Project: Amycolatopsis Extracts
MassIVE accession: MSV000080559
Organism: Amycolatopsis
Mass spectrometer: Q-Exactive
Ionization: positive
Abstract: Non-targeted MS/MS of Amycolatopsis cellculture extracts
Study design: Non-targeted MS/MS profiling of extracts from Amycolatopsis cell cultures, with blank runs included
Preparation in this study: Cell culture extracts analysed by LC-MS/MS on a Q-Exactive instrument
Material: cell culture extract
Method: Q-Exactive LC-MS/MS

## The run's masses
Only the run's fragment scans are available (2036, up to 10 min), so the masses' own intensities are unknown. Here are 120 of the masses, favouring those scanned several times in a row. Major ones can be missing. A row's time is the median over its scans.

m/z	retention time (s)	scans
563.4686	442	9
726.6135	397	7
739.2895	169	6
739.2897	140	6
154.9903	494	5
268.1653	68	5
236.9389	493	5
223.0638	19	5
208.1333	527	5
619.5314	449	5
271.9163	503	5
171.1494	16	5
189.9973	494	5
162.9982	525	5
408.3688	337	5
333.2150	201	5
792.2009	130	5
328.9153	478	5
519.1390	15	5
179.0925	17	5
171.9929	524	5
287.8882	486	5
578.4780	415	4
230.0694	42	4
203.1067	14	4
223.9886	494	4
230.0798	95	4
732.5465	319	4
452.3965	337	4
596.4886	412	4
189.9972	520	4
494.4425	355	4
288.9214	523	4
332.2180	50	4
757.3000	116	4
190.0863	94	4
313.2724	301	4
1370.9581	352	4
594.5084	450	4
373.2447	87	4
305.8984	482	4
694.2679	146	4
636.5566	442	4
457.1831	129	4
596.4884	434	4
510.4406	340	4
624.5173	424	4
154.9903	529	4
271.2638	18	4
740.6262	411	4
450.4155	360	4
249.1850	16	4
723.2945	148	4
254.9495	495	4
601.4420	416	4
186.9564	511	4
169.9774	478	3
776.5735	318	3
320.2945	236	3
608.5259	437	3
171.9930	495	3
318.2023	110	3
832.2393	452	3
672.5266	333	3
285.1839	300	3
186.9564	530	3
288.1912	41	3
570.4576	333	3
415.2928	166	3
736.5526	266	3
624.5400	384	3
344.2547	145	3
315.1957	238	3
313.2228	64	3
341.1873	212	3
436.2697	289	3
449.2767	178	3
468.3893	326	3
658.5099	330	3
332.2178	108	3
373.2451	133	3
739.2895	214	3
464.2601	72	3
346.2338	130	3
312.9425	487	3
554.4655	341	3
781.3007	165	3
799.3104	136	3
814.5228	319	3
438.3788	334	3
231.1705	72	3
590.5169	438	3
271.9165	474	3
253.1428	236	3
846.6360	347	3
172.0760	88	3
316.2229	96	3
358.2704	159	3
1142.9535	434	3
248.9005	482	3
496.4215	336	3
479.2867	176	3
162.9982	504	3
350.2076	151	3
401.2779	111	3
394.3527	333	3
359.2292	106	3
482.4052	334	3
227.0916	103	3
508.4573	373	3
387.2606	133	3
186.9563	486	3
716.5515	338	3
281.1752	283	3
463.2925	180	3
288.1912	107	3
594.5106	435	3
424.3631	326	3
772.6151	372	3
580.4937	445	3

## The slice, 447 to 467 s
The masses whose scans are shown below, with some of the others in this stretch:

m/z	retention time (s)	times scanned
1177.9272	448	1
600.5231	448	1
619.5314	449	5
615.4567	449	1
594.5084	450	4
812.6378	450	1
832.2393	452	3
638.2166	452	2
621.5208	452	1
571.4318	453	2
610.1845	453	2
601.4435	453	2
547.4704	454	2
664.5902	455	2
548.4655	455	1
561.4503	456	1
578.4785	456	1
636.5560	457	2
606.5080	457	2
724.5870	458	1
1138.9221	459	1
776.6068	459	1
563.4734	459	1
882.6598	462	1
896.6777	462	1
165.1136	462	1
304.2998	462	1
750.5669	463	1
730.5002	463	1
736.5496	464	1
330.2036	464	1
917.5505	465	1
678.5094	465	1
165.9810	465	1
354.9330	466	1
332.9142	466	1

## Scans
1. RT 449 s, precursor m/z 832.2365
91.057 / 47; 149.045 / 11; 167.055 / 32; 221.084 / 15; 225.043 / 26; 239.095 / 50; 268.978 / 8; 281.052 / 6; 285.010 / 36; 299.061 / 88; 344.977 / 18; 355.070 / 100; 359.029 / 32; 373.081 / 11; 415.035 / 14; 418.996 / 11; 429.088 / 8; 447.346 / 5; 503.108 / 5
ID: Reads as siloxane background ion.

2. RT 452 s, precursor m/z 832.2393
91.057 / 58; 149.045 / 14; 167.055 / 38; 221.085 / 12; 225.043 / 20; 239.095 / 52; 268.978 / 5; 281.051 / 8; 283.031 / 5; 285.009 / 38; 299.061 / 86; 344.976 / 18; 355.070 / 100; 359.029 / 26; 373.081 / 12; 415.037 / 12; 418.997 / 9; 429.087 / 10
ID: Reads as siloxane background ion.

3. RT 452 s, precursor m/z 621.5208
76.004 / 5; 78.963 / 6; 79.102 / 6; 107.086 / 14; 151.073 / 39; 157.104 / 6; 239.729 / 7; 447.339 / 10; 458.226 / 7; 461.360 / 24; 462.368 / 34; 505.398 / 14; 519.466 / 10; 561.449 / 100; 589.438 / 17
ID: The ion is C37H69N2O5+. Another ion of the same compound would help confirm this.
Peak formulas, by exact mass: 107.086 C8H11+ | 505.398 C30H53N2O4+ | 519.466 C36H59N2+ | 561.449 C35H61O5+ (C2H8N2 lost)

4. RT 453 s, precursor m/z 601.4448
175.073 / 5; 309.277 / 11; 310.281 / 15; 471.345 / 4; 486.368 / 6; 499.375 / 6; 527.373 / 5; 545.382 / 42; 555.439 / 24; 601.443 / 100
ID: Ion formula probably C35H62NaO6+. Another ion of the same compound would help confirm this.
Peak formulas, by exact mass: 175.073 C9H12NaO2+ | 309.277 C18H38NaO2+ | 471.345 C28H48NaO4+ | 486.368 C29H51NaO4+• | 499.375 C30H52NaO4+ | 527.373 C31H52NaO5+ (C4H10O lost) | 545.382 C31H54NaO6+ (C4H8 lost) | 555.439 C34H60NaO4+ (CH2O2 lost) | 601.443 C35H62NaO6+ precursor

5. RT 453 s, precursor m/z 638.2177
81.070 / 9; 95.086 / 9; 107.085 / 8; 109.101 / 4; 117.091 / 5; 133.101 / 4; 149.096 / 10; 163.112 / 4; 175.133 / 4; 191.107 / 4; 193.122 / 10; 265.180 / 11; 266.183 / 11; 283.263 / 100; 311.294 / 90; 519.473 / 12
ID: Small ions: 107.085 C8H11+, 95.086 C7H11+, 81.070 C6H9+. Formula: undetermined. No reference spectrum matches.

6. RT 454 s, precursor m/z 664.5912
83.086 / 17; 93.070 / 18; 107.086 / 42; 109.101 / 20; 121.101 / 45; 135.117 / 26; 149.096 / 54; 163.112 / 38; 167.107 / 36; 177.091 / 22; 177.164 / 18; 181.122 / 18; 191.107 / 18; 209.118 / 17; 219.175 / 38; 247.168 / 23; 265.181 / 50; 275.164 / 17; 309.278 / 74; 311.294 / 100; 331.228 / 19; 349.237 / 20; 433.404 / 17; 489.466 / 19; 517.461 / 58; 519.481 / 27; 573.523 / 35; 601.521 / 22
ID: Small ions: 135.117 C10H15+, 121.101 C9H13+, 109.101 C8H13+, 107.086 C8H11+, 93.070 C7H9+, 83.086 C6H11+. Candidate ion formulas, none certain: C41H78NO5+, score 0.22. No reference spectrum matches.

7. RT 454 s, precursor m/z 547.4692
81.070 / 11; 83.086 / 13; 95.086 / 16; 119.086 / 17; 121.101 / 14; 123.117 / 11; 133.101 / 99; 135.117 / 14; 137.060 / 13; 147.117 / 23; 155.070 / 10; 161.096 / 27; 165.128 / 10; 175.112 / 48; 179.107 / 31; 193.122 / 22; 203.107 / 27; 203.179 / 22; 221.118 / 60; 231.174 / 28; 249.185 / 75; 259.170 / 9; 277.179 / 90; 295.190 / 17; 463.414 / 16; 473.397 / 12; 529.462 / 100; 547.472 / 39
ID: The ion is C35H63O4+.
Peak formulas, by exact mass: 81.070 C6H9+ | 83.086 C6H11+ | 95.086 C7H11+ | 119.086 C9H11+ | 121.101 C9H13+ | 123.117 C9H15+ | 133.101 C10H13+ | 135.117 C10H15+ | 137.060 C8H9O2+ | 147.117 C11H15+ | 155.070 C8H11O3+ | 161.096 C11H13O+ | 165.128 C11H17O+ | 175.112 C12H15O+ | 179.107 C11H15O2+ | 193.122 C12H17O2+ | 203.107 C13H15O2+ | 203.179 C15H23+ | 221.118 C13H17O3+ | 231.174 C16H23O+ | 249.185 C16H25O2+ | 259.170 C17H23O2+ | 277.179 C17H25O3+ | 295.190 C17H27O4+ | 463.414 C30H55O3+ (C5H8O lost) | 473.397 C31H53O3+ (C4H10O lost) | 529.462 C35H61O3+ (H2O lost) | 547.472 C35H63O4+ precursor

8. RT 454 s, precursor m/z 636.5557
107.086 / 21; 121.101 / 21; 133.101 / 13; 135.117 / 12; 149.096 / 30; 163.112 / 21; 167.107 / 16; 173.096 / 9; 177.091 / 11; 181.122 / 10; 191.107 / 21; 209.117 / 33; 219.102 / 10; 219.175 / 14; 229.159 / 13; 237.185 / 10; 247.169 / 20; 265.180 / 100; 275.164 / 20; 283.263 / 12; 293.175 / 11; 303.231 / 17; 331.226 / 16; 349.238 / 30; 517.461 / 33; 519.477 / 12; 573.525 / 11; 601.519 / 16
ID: Ion C39H74NO5+, likely [M+NH4]+ of C39H70O5; structure open.
Peak formulas, by exact mass: 107.086 C8H11+ | 121.101 C9H13+ | 133.101 C10H13+ | 135.117 C10H15+ | 149.096 C10H13O+ | 163.112 C11H15O+ | 167.107 C10H15O2+ | 173.096 C12H13O+ | 177.091 C11H13O2+ | 181.122 C11H17O2+ | 191.107 C12H15O2+ | 209.117 C12H17O3+ | 219.102 C13H15O3+ | 219.175 C15H23O+ | 229.159 C16H21O+ | 237.185 C15H25O2+ | 247.169 C16H23O2+ | 265.180 C16H25O3+ | 275.164 C17H23O3+ | 283.263 C18H35O2+ | 293.175 C17H25O4+ | 303.231 C20H31O2+ | 331.226 C21H31O3+ | 349.238 C21H33O4+ | 517.461 C34H61O3+ | 519.477 C34H63O3+ | 573.525 C38H69O3+ (CH5NO2 lost) | 601.519 C39H69O4+ (H2O + NH3 lost)

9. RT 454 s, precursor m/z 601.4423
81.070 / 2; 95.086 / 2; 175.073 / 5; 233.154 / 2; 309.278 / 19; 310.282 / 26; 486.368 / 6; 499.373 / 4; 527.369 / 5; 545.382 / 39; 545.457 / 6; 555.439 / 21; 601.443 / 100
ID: Mass differences fit CH2O2 to 555.439, C4H8 to 545.382. Formula: undetermined. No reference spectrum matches.

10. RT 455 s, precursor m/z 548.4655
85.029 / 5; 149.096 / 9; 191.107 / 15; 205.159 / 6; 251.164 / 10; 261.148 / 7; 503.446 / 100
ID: Mass differences fit CH3NO to 503.446. Candidate ion formulas, none certain: C34H62NO4+, score 0.70. Top candidate: [M+NH4]+ of C34H58O4. Under C34H62NO4+: peaks explained: 503.446 C33H59O3+, 261.148 C16H21O3+, 251.164 C15H23O3+, 205.159 C14H21O+, 191.107 C12H15O2+, 149.096 C10H13O+, 85.029 C4H5O2+. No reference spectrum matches.

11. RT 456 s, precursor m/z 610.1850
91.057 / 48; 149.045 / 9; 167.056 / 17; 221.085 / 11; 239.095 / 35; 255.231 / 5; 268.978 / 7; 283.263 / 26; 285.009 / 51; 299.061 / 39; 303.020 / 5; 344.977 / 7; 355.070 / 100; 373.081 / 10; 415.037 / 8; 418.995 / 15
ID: Reads as siloxane background ion.

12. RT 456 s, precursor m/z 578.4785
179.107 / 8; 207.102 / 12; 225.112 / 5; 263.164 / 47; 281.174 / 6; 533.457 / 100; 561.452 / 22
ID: Ion C35H64NO5+, likely [M+NH4]+ of C35H60O5; structure open.
Peak formulas, by exact mass: 179.107 C11H15O2+ | 207.102 C12H15O3+ | 225.112 C12H17O4+ | 263.164 C16H23O3+ | 281.174 C16H25O4+ | 533.457 C34H61O4+ (CH3NO lost) | 561.452 C35H61O5+ (NH3 lost)

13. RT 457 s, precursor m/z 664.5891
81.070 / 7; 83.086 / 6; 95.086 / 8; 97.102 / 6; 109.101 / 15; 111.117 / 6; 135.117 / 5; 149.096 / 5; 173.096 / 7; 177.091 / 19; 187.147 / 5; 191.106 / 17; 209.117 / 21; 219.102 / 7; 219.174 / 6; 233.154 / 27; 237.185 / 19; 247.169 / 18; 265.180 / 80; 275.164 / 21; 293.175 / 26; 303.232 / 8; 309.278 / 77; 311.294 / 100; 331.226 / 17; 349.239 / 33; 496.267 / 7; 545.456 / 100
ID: Candidate ion formulas, none certain: C41H78NO5+, score 0.74. Top candidate: [M+NH4]+ of C41H74O5. Under C41H78NO5+: peaks explained: 349.239 C21H33O4+, 331.226 C21H31O3+, 311.294 C20H39O2+, 309.278 C20H37O2+, 303.232 C20H31O2+, 293.175 C17H25O4+, 275.164 C17H23O3+, 265.180 C16H25O3+, 247.169 C16H23O2+, 237.185 C15H25O2+, 233.154 C15H21O2+, 219.174 C15H23O+, 219.102 C13H15O3+, 209.117 C12H17O3+, 191.106 C12H15O2+, 177.091 C11H13O2+, 173.096 C12H13O+, 149.096 C10H13O+, 135.117 C10H15+, 111.117 C8H15+, 109.101 C8H13+, 97.102 C7H13+, 95.086 C7H11+, 83.086 C6H11+, 81.070 C6H9+. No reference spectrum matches.

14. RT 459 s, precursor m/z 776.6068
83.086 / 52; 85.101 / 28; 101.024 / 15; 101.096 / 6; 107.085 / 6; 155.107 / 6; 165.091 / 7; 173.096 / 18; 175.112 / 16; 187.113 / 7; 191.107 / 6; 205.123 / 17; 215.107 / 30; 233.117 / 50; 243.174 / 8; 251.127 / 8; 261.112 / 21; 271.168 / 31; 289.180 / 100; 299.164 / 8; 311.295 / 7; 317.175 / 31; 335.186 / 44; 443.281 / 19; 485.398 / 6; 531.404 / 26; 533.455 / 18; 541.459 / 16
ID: Small ions: 155.107 C9H15O2+, 107.085 C8H11+, 101.024 C4H5O3+, 85.101 C6H13+, 83.086 C6H11+. Formula: undetermined. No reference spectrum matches.

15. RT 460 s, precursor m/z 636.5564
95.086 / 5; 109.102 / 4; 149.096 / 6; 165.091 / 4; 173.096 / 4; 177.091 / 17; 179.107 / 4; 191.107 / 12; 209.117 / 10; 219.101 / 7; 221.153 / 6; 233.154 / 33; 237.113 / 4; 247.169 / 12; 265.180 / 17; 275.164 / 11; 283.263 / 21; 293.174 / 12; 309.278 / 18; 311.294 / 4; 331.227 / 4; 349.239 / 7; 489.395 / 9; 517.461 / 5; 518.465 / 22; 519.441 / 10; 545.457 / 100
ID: Ion C39H74NO5+, likely [M+NH4]+ of C39H70O5; structure open.
Peak formulas, by exact mass: 95.086 C7H11+ | 109.102 C8H13+ | 149.096 C10H13O+ | 165.091 C10H13O2+ | 173.096 C12H13O+ | 177.091 C11H13O2+ | 179.107 C11H15O2+ | 191.107 C12H15O2+ | 209.117 C12H17O3+ | 219.101 C13H15O3+ | 221.153 C14H21O2+ | 233.154 C15H21O2+ | 237.113 C13H17O4+ | 247.169 C16H23O2+ | 265.180 C16H25O3+ | 275.164 C17H23O3+ | 283.263 C18H35O2+ | 293.174 C17H25O4+ | 309.278 C20H37O2+ | 311.294 C20H39O2+ | 331.227 C21H31O3+ | 349.239 C21H33O4+ | 517.461 C34H61O3+ | 519.441 C33H59O4+

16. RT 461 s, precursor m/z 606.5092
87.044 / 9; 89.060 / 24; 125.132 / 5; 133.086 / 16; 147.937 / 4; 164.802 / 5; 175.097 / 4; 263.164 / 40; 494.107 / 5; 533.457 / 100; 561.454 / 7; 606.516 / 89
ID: Small ions: 133.086 C6H13O3+, 89.060 C4H9O2+, 87.044 C4H7O2+. Possible markers: 133.086 (polyethylene glycol unit), 89.060 (polyethylene glycol unit). Formula: undetermined. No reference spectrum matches.

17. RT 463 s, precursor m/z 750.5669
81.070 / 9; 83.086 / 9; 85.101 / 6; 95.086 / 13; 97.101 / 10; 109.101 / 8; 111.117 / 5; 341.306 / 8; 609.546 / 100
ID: Level 4: C40H80NO9P | [M+H]+.
Peak formulas, by exact mass: 81.070 C6H9+ | 83.086 C6H11+ | 85.101 C6H13+ | 95.086 C7H11+ | 97.101 C7H13+ | 109.101 C8H13+ | 111.117 C8H15+ | 341.306 C21H41O3+ | 609.546 C38H73O5+

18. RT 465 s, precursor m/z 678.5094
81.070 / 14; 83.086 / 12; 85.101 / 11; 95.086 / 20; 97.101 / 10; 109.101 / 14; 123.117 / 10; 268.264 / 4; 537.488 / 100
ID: Level 3: PE 31:0 | C36H72NO8P | [M+H]+.
Peak formulas, by exact mass: 81.070 C6H9+ | 83.086 C6H11+ | 85.101 C6H13+ | 95.086 C7H11+ | 97.101 C7H13+ | 109.101 C8H13+ | 123.117 C9H15+ | 268.264 C17H34NO+ | 537.488 C34H65O4+

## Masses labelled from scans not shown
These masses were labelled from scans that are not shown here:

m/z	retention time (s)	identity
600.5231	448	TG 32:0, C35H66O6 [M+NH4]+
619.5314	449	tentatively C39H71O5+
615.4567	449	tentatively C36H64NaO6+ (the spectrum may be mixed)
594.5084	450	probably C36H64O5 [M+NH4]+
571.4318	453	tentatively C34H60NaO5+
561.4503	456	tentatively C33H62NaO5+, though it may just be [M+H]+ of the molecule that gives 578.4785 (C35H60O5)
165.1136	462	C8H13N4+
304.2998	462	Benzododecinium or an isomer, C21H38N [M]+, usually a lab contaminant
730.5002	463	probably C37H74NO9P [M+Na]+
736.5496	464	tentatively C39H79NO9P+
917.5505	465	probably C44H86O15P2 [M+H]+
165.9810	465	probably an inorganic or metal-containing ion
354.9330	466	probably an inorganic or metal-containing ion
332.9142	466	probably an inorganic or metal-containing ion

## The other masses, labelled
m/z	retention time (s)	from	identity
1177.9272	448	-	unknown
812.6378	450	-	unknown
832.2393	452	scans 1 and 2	probably a siloxane background ion
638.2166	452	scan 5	unknown
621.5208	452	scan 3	probably C37H69N2O5+
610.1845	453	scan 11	probably a siloxane background ion
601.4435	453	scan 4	tentatively C35H62NaO6+
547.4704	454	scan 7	C35H63O4+
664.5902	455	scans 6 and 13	unknown
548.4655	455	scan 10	unknown
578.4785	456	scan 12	probably C35H60O5 [M+NH4]+
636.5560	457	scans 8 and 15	probably C39H70O5 [M+NH4]+
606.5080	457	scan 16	unknown
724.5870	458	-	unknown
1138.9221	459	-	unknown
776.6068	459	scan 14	unknown
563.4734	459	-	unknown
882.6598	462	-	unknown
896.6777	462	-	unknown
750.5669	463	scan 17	probably C40H80NO9P [M+H]+
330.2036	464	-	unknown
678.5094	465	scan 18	PE 31:0, C36H72NO8P [M+H]+